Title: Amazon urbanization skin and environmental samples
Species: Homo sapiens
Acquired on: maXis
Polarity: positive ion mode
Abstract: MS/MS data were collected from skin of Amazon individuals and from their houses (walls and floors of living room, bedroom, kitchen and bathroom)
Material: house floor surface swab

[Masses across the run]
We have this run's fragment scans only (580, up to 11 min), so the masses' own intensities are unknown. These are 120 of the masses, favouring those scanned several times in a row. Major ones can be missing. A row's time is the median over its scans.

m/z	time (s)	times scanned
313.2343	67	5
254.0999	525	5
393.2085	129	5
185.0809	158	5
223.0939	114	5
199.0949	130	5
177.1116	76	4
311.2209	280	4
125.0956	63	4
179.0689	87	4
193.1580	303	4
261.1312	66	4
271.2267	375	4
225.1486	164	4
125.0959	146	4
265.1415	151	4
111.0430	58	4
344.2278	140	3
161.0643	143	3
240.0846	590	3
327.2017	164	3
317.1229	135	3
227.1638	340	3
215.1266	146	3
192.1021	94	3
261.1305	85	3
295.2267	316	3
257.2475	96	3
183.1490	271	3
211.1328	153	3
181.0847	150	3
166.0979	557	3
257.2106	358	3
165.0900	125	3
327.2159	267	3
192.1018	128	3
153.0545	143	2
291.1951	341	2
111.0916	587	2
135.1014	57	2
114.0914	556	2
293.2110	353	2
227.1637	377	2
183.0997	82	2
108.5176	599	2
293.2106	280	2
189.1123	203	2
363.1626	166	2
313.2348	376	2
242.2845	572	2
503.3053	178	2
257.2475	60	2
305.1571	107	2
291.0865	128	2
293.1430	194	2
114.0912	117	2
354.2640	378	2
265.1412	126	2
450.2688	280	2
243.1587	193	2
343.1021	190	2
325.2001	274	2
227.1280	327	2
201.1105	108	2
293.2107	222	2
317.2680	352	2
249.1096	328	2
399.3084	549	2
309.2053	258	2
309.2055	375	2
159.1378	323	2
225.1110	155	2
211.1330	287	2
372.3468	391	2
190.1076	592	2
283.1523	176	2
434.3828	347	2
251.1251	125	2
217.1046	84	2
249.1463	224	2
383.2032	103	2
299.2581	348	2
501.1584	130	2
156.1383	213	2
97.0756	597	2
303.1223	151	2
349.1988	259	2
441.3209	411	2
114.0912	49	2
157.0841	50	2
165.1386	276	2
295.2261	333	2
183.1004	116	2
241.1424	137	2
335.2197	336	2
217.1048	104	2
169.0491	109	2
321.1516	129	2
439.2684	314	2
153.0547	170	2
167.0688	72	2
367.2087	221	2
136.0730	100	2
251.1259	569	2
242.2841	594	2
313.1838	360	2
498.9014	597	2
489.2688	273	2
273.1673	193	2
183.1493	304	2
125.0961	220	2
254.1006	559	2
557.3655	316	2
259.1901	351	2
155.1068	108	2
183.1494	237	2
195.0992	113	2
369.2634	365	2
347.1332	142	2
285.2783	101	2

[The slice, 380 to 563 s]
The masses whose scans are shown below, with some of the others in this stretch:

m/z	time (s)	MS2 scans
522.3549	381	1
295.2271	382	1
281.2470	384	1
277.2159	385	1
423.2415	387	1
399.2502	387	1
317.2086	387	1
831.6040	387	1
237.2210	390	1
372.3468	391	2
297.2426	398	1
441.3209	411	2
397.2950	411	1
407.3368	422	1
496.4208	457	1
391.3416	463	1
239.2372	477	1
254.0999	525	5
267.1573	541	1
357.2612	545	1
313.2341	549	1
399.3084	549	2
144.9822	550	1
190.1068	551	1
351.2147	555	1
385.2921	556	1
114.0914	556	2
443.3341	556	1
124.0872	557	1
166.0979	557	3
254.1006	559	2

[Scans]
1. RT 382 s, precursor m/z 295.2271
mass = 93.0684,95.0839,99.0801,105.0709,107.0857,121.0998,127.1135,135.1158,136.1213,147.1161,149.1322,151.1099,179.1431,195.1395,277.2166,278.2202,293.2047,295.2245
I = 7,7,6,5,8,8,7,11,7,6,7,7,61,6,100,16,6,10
Level 3: C18H30O3 | [M+H]+ | FA 18:3;O or isomer. The places of the oxygens and of any double bond are not determined. Class: fatty acid.
Peaks: 99.0801 = C6H11O+; 105.0709 = C8H9+; 107.0857 = C8H11+; 135.1158 = C10H15+; 147.1161 = C11H15+; 149.1322 = C11H17+; 179.1431 = C12H19O+; 277.2166 = C18H29O2+ loss of H2O; 295.2245 = C18H31O3+ (precursor)

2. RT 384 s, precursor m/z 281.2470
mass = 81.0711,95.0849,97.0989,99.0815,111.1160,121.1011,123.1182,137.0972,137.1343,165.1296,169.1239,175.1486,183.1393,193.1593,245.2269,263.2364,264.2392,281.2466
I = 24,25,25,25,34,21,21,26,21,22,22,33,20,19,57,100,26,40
Ion formula C18H33O2+; adduct and structure open.

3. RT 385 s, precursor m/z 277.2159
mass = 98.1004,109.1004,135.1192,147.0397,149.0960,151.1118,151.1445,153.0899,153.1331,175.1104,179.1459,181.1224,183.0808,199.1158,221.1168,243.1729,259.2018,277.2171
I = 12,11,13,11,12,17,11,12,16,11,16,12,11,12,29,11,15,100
Tentative composition C18H29O2+.

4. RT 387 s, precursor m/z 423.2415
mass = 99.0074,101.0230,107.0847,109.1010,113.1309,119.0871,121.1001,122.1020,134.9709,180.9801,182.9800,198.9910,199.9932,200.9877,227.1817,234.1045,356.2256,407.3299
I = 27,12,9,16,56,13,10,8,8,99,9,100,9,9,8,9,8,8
Tentatively Docusate, CCCCC(CC)COC(=O)CC(C(=O)OCC(CC)CCCC)S(=O)(=O)O (C20H38O7S, [M+H]+). Likely class: Fatty Acyls.
Peaks: 99.0074 = C4H3O3+; 101.0230 = C4H5O3+; 107.0847 = C8H11+; 109.1010 = C8H13+; 121.1001 = C9H13+; 180.9801 = C4H5O6S+; 198.9910 = C4H7O7S+; 227.1817 = C14H27S+
Candidates for C20H38O7S [M+H]+, with the chance of each: 0.56 Docusate, CCCCC(CC)COC(=O)CC(C(=O)OCC(CC)CCCC)S(=O)(=O)O; 0.11 1,4-dioctoxy-1,4-dioxobutane-2-sulfonic acid, CCCCCCCCOC(=O)CC(C(=O)OCCCCCCCC)S(=O)(=O)O; 0.04 1,4-di(octan-2-yloxy)-1,4-dioxobutane-2-sulfonic acid, CCCCCCC(C)OC(=O)CC(C(=O)OC(C)CCCCCC)S(=O)(=O)O; 0.29 not listed

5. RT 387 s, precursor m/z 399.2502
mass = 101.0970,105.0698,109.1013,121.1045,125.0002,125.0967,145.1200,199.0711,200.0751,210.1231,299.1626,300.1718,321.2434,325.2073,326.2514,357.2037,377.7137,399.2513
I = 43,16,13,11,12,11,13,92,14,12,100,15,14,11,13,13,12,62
Tentatively Tri(butoxyethyl)phosphate, CCCCOCCOP(=O)(OCCOCCCC)OCCOCCCC (C18H39O7P, [M+H]+).

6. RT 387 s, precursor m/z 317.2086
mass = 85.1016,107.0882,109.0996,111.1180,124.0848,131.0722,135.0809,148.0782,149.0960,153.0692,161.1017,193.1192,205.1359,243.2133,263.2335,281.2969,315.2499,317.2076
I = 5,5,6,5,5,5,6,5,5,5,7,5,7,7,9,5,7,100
Elutes with scan 1, and together they fit one molecule, C18H30O3, as [M+H]+ there and [M+Na]+ here. So this ion is probably C18H30NaO3+.

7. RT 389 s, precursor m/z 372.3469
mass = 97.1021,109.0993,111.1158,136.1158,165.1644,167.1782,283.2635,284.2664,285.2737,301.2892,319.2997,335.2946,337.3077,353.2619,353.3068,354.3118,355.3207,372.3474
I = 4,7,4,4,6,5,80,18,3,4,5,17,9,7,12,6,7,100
Tentative composition C22H46NO3+.
Peaks: 97.1021 = C7H13+; 111.1158 = C8H15+; 165.1644 = C12H21+; 283.2635 = C18H35O2+ loss of C4H11NO; 301.2892 = C22H37+; 319.2997 = C22H39O+ loss of 2 H2O + NH3; 337.3077 = C22H41O2+ loss of H2O + NH3; 355.3207 = C22H43O3+ loss of NH3; 372.3474 = C22H46NO3+ (precursor)
Candidates for C22H42O3 [M+NH4]+, with the chance of each: 0.10 18-[(2R,3S)-3-ethyloxiran-2-yl]octadecanoic acid, CCC1OC1CCCCCCCCCCCCCCCCCC(=O)O; 0.05 3-hexyl-4-[(2R)-2-hydroxytridecyl]oxetan-2-one, CCCCCCCCCCCC(O)CC1OC(=O)C1CCCCCC; 0.04 3-hexyl-4-hydroxy-6-undecyloxan-2-one, CCCCCCCCCCCC1CC(O)C(CCCCCC)C(=O)O1; 0.81 not listed

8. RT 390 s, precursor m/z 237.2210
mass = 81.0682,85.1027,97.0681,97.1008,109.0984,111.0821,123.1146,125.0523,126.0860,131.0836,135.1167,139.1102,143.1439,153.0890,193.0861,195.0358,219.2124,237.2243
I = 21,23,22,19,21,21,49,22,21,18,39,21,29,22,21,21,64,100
Low-mass fragments fit 143.1439 C9H19O+, 135.1167 C10H15+, 97.1008 C7H13+.

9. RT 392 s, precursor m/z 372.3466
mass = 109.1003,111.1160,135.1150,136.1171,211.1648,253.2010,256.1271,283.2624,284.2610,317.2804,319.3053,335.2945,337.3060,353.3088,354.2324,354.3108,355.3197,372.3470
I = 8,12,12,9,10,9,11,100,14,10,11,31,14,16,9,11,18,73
Tentative composition C22H46NO3+.
Peaks: 109.1003 = C8H13+; 111.1160 = C8H15+; 283.2624 = C18H35O2+ loss of C4H11NO; 355.3197 = C22H43O3+ loss of NH3; 372.3470 = C22H46NO3+ (precursor)

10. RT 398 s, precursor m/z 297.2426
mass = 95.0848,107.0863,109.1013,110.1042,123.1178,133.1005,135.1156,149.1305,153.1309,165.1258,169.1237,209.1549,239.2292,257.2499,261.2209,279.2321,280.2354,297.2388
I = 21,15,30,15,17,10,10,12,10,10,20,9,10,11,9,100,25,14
Ion formula C18H33O3+; adduct and structure open.
Peaks: 95.0848 = C7H11+; 107.0863 = C8H11+; 109.1013 = C8H13+; 123.1178 = C9H15+; 133.1005 = C10H13+; 209.1549 = C13H21O2+ loss of C5H12O; 261.2209 = C18H29O+ loss of 2 H2O; 279.2321 = C18H31O2+ loss of H2O

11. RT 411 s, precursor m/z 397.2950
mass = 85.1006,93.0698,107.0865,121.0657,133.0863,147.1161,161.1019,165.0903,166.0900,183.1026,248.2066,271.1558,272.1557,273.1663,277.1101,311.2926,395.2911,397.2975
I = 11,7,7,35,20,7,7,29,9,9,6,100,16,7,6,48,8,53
Ion C23H41O5+, likely [M+H]+ of C23H40O5; structure open.
Peaks: 85.1006 = C6H13+; 93.0698 = C7H9+; 107.0865 = C8H11+; 121.0657 = C8H9O+; 147.1161 = C11H15+; 165.0903 = C10H13O2+; 183.1026 = C10H15O3+; 271.1558 = C14H23O5+; 311.2926 = C20H39O2+ loss of C3H2O3

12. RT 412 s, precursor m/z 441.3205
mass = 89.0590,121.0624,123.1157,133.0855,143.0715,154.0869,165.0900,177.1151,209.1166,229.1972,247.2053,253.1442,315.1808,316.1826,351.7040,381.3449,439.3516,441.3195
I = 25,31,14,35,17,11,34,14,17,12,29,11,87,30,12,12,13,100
Ion C25H45O6+, likely [M+H]+ of C25H44O6; structure open.
Peaks: 123.1157 = C9H15+; 165.0900 = C10H13O2+; 209.1166 = C12H17O3+; 247.2053 = C17H27O+; 253.1442 = C14H21O4+; 315.1808 = C16H27O6+; 441.3195 = C25H45O6+ (precursor)
Candidates for C25H44O6 [M+H]+, with the chance of each: 0.38 CCCCCCCCCc1ccc(OCCOCCOCCOCCOCCO)cc1; 0.09 CCCCCCCCCc1ccccc1OCCOCCOCCOCCOCCO; 0.07 CCCCCCCCCOCCOCCOCCOCCOCCOc1ccccc1; 0.04 CC(C)CCCCCCc1ccc(OCCOCCOCCOCCOCCO)cc1; 0.04 CCCCCCC(C)(C)c1ccc(OCCOCCOCCOCCOCCO)cc1; 0.38 not listed

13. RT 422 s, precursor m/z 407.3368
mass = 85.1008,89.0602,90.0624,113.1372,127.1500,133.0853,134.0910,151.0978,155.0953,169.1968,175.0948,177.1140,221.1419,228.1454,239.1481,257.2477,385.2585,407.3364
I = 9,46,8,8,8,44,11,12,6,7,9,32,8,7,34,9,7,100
Ion formula C22H47O6+; adduct and structure open. This scan alone may not settle the call.

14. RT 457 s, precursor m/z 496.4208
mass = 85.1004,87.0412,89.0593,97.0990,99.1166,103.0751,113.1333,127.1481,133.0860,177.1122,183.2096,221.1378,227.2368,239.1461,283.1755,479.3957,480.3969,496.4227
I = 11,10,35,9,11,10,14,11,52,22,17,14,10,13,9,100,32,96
[M+NH4]+ of C26H54O7; a weak lead is 3,6,9,12,15,18-Hexaoxadotriacontan-1-ol, CCCCCCCCCCCCCCOCCOCCOCCOCCOCCOCCO or something close to it. Likely class: Organooxygen compounds.
Peaks: 85.1004 = C6H13+; 99.1166 = C7H15+; 103.0751 = C5H11O2+; 113.1333 = C8H17+; 127.1481 = C9H19+; 183.2096 = C13H27+; 227.2368 = C15H31O+; 283.1755 = C12H27O7+; 479.3957 = C26H55O7+ loss of NH3; 496.4227 = C26H58NO7+ (precursor)

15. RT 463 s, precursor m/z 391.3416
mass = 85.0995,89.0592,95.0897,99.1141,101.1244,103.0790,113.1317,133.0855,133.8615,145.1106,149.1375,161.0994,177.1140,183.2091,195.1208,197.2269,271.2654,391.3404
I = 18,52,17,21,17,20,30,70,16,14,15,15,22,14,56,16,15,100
Tentative composition C22H47O5+. This scan alone may not settle the call.

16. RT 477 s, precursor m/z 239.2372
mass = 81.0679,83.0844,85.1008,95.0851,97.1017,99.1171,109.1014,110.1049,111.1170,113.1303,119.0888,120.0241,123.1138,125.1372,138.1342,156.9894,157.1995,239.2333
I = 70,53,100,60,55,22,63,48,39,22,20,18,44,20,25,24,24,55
Low-mass fragments fit 111.1170 C8H15+, 109.1014 C8H13+, 99.1171 C7H15+, 97.1017 C7H13+, 95.0851 C7H11+, 85.1008 C6H13+, 83.0844 C6H11+.

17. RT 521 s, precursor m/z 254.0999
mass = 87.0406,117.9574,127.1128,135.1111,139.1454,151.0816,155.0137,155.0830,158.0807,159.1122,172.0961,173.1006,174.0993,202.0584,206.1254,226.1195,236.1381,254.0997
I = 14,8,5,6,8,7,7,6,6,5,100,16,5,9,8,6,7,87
Tentative composition C10H17NNaO5+. Likely class: Carboxylic acids and derivatives.
Peaks: 127.1128 = C8H15O+; 158.0807 = C7H12NO3+ loss of C3H5NaO2; 172.0961 = C8H14NO3+ loss of C2H3NaO2; 254.0997 = C10H17NNaO5+ (precursor)
Candidates for C10H17NO5 [M+Na]+, with the chance of each: 0.38 2-[acetyl(2-acetyloxyethyl)amino]ethyl acetate, CC(=O)OCCN(CCOC(C)=O)C(C)=O; 0.62 not listed

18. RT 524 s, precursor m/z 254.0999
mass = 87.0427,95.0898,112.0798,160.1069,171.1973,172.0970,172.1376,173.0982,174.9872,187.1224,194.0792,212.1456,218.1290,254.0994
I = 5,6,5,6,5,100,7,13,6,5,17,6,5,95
Ion C10H17NNaO5+, likely [M+Na]+ of C10H17NO5; structure open. This scan alone may not settle the call.
Peaks: 172.0970 = C8H14NO3+ loss of C2H3NaO2; 194.0792 = C8H13NNaO3+ loss of C2H4O2; 254.0994 = C10H17NNaO5+ (precursor)
Candidates for C10H17NO5 [M+Na]+, with the chance of each: 0.33 2-[acetyl(2-acetyloxyethyl)amino]ethyl acetate, CC(=O)OCCN(CCOC(C)=O)C(C)=O; 0.67 not listed

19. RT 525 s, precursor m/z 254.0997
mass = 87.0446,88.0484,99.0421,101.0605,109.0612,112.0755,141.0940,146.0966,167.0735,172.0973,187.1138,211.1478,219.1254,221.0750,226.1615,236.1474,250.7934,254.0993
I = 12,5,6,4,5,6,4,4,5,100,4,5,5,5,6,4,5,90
Ion C10H17NNaO5+, likely [M+Na]+ of C10H17NO5; structure open. This scan alone may not settle the call.
Peaks: 87.0446 = C4H7O2+; 99.0421 = C3H8NaO2+; 101.0605 = C5H9O2+; 112.0755 = C6H10NO+; 172.0973 = C8H14NO3+ loss of C2H3NaO2; 254.0993 = C10H17NNaO5+ (precursor)
Candidates for C10H17NO5 [M+Na]+, with the chance of each: 0.33 2-[acetyl(2-acetyloxyethyl)amino]ethyl acetate, CC(=O)OCCN(CCOC(C)=O)C(C)=O; 0.67 not listed

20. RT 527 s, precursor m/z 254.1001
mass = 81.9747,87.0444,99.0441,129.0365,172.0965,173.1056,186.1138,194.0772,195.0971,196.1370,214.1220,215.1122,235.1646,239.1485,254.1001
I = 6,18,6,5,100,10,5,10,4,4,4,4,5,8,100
Ion C10H17NNaO5+, likely [M+Na]+ of C10H17NO5; structure open. This scan alone may not settle the call.
Peaks: 87.0444 = C4H7O2+; 99.0441 = C5H7O2+; 172.0965 = C8H14NO3+ loss of C2H3NaO2; 186.1138 = C9H16NO3+ loss of CHNaO2; 254.1001 = C10H17NNaO5+ (precursor)
Candidates for C10H17NO5 [M+Na]+, with the chance of each: 0.33 2-[acetyl(2-acetyloxyethyl)amino]ethyl acetate, CC(=O)OCCN(CCOC(C)=O)C(C)=O; 0.67 not listed

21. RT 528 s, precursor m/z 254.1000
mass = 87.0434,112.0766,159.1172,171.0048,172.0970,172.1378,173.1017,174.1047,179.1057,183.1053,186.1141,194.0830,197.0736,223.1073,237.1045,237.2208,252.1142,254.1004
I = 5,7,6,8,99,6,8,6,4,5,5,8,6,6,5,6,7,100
Tentatively 2-[acetyl(2-acetyloxyethyl)amino]ethyl acetate, CC(=O)OCCN(CCOC(C)=O)C(C)=O (C10H17NO5, [M+Na]+). This scan alone may not settle the call.
Peaks: 87.0434 = C4H7O2+; 112.0766 = C6H10NO+; 172.0970 = C8H14NO3+ loss of C2H3NaO2; 254.1004 = C10H17NNaO5+ (precursor)
Candidates for C10H17NO5 [M+Na]+, with the chance of each: 0.51 2-[acetyl(2-acetyloxyethyl)amino]ethyl acetate, CC(=O)OCCN(CCOC(C)=O)C(C)=O; 0.49 not listed

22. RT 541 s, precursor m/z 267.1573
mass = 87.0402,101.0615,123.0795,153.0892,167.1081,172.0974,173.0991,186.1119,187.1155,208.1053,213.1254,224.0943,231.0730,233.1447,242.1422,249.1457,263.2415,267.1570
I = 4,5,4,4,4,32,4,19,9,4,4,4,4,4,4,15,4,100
Tentative composition C15H23O4+. This spectrum alone may not be enough to confirm it.

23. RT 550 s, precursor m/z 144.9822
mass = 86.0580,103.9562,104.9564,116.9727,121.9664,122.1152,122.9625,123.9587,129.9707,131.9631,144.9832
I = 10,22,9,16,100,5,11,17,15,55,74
Reads as inorganic or metal-containing ion.

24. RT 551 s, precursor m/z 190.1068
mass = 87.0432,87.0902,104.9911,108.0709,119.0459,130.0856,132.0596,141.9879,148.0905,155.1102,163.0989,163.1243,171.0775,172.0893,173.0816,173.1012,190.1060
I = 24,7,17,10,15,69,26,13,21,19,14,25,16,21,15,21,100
Tentative composition C8H16NO4+.

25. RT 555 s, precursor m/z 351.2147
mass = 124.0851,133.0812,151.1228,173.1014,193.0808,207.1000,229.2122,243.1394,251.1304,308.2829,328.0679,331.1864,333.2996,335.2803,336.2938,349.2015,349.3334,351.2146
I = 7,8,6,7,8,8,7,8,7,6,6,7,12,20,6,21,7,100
Tentative composition C18H32NaO5+. This spectrum alone may not be enough to confirm it.

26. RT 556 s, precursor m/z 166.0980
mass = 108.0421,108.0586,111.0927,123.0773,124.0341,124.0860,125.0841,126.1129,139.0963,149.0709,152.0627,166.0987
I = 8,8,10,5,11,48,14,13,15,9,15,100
Ion C8H12N3O+, likely [M+H]+ of C8H11N3O; structure open. This scan alone may not settle the call.
Peaks: 111.0927 = C6H11N2+ loss of C2HNO; 124.0860 = C6H10N3+ loss of C2H2O; 149.0709 = C8H9N2O+ loss of NH3; 166.0987 = C8H12N3O+ (precursor)
Candidates for C8H11N3O [M+H]+, with the chance of each: 0.28 N-(4,6-dimethylpyrimidin-2-yl)acetamide, CC(=O)Nc1nc(C)cc(C)n1; 0.04 N-(2,4-diaminophenyl)acetamide, CC(=O)Nc1ccc(N)cc1N; 0.68 not listed

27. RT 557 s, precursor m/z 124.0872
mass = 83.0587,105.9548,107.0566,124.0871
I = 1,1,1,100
Ion formula C6H10N3+; adduct and structure open. This scan alone may not settle the call.

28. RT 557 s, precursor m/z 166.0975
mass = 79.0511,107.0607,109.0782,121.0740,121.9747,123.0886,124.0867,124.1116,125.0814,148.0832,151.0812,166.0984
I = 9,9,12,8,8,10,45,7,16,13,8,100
Tentative composition C8H12N3O+.

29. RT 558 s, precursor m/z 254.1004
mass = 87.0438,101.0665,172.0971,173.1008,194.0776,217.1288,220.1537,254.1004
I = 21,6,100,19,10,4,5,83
Tentative composition C10H17NNaO5+. This ion alone may not settle the call.
Peaks: 87.0438 = C4H7O2+; 172.0971 = C8H14NO3+ loss of C2H3NaO2; 194.0776 = C8H13NNaO3+ loss of C2H4O2; 254.1004 = C10H17NNaO5+ (precursor)

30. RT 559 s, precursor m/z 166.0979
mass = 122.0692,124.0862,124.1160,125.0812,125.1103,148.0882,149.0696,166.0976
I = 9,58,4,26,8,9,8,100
Tentative composition C8H12N3O+. This scan alone may not settle the call.

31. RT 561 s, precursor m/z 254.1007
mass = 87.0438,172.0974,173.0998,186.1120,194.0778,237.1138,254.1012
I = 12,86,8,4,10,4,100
Tentatively 2-[acetyl(2-acetyloxyethyl)amino]ethyl acetate, CC(=O)OCCN(CCOC(C)=O)C(C)=O (C10H17NO5, [M+Na]+).
Peaks: 87.0438 = C4H7O2+; 172.0974 = C8H14NO3+ loss of C2H3NaO2; 186.1120 = C9H16NO3+ loss of CHNaO2; 194.0778 = C8H13NNaO3+ loss of C2H4O2; 254.1012 = C10H17NNaO5+ (precursor)
Candidates for C10H17NO5 [M+Na]+, with the chance of each: 0.54 2-[acetyl(2-acetyloxyethyl)amino]ethyl acetate, CC(=O)OCCN(CCOC(C)=O)C(C)=O; 0.46 not listed

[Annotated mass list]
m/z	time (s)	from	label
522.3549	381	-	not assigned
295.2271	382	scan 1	tentatively FA 18:3;O or an isomer, C18H30O3 [M+H]+
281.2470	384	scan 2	probably C18H33O2+
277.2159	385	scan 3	tentatively C18H29O2+
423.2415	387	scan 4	tentatively Docusate, C20H38O7S [M+H]+, usually a lab contaminant
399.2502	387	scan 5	tentatively Tri(butoxyethyl)phosphate, C18H39O7P [M+H]+, usually a lab contaminant
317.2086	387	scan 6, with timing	probably [M+Na]+ of the molecule that gives 295.2271 (tentatively FA 18:3;O or an isomer)
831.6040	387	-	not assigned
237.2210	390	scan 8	not assigned
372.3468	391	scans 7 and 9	tentatively C22H46NO3+
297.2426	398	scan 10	C18H33O3+
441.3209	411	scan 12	probably C25H44O6 [M+H]+
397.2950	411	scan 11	probably C23H40O5 [M+H]+
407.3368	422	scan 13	probably C22H47O6+
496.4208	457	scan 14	tentatively 3,6,9,12,15,18-Hexaoxadotriacontan-1-ol or an isomer, C26H54O7 [M+NH4]+, usually a lab contaminant
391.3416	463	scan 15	tentatively C22H47O5+
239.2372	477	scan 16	not assigned
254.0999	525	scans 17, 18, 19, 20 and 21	tentatively 2-[acetyl(2-acetyloxyethyl)amino]ethyl acetate, C10H17NO5 [M+Na]+, usually a lab contaminant
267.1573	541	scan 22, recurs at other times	tentatively C15H23O4+ (perhaps background, or a peak's tail)
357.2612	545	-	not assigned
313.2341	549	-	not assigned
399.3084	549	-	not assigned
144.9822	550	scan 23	probably an inorganic or metal-containing ion
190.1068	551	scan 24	tentatively C8H16NO4+
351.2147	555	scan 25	tentatively C18H32NaO5+
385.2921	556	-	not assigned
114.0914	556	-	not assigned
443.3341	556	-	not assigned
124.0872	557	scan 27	probably C6H10N3+
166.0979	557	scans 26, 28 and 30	probably C8H11N3O [M+H]+
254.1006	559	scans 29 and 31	tentatively 2-[acetyl(2-acetyloxyethyl)amino]ethyl acetate, C10H17NO5 [M+Na]+, usually a lab contaminant

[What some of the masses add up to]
- At 382 s, 2 masses probably come from one molecule, tentatively FA 18:3;O or an isomer (C18H30O3): 295.2271 [M+H]+ and 317.2086 [M+Na]+.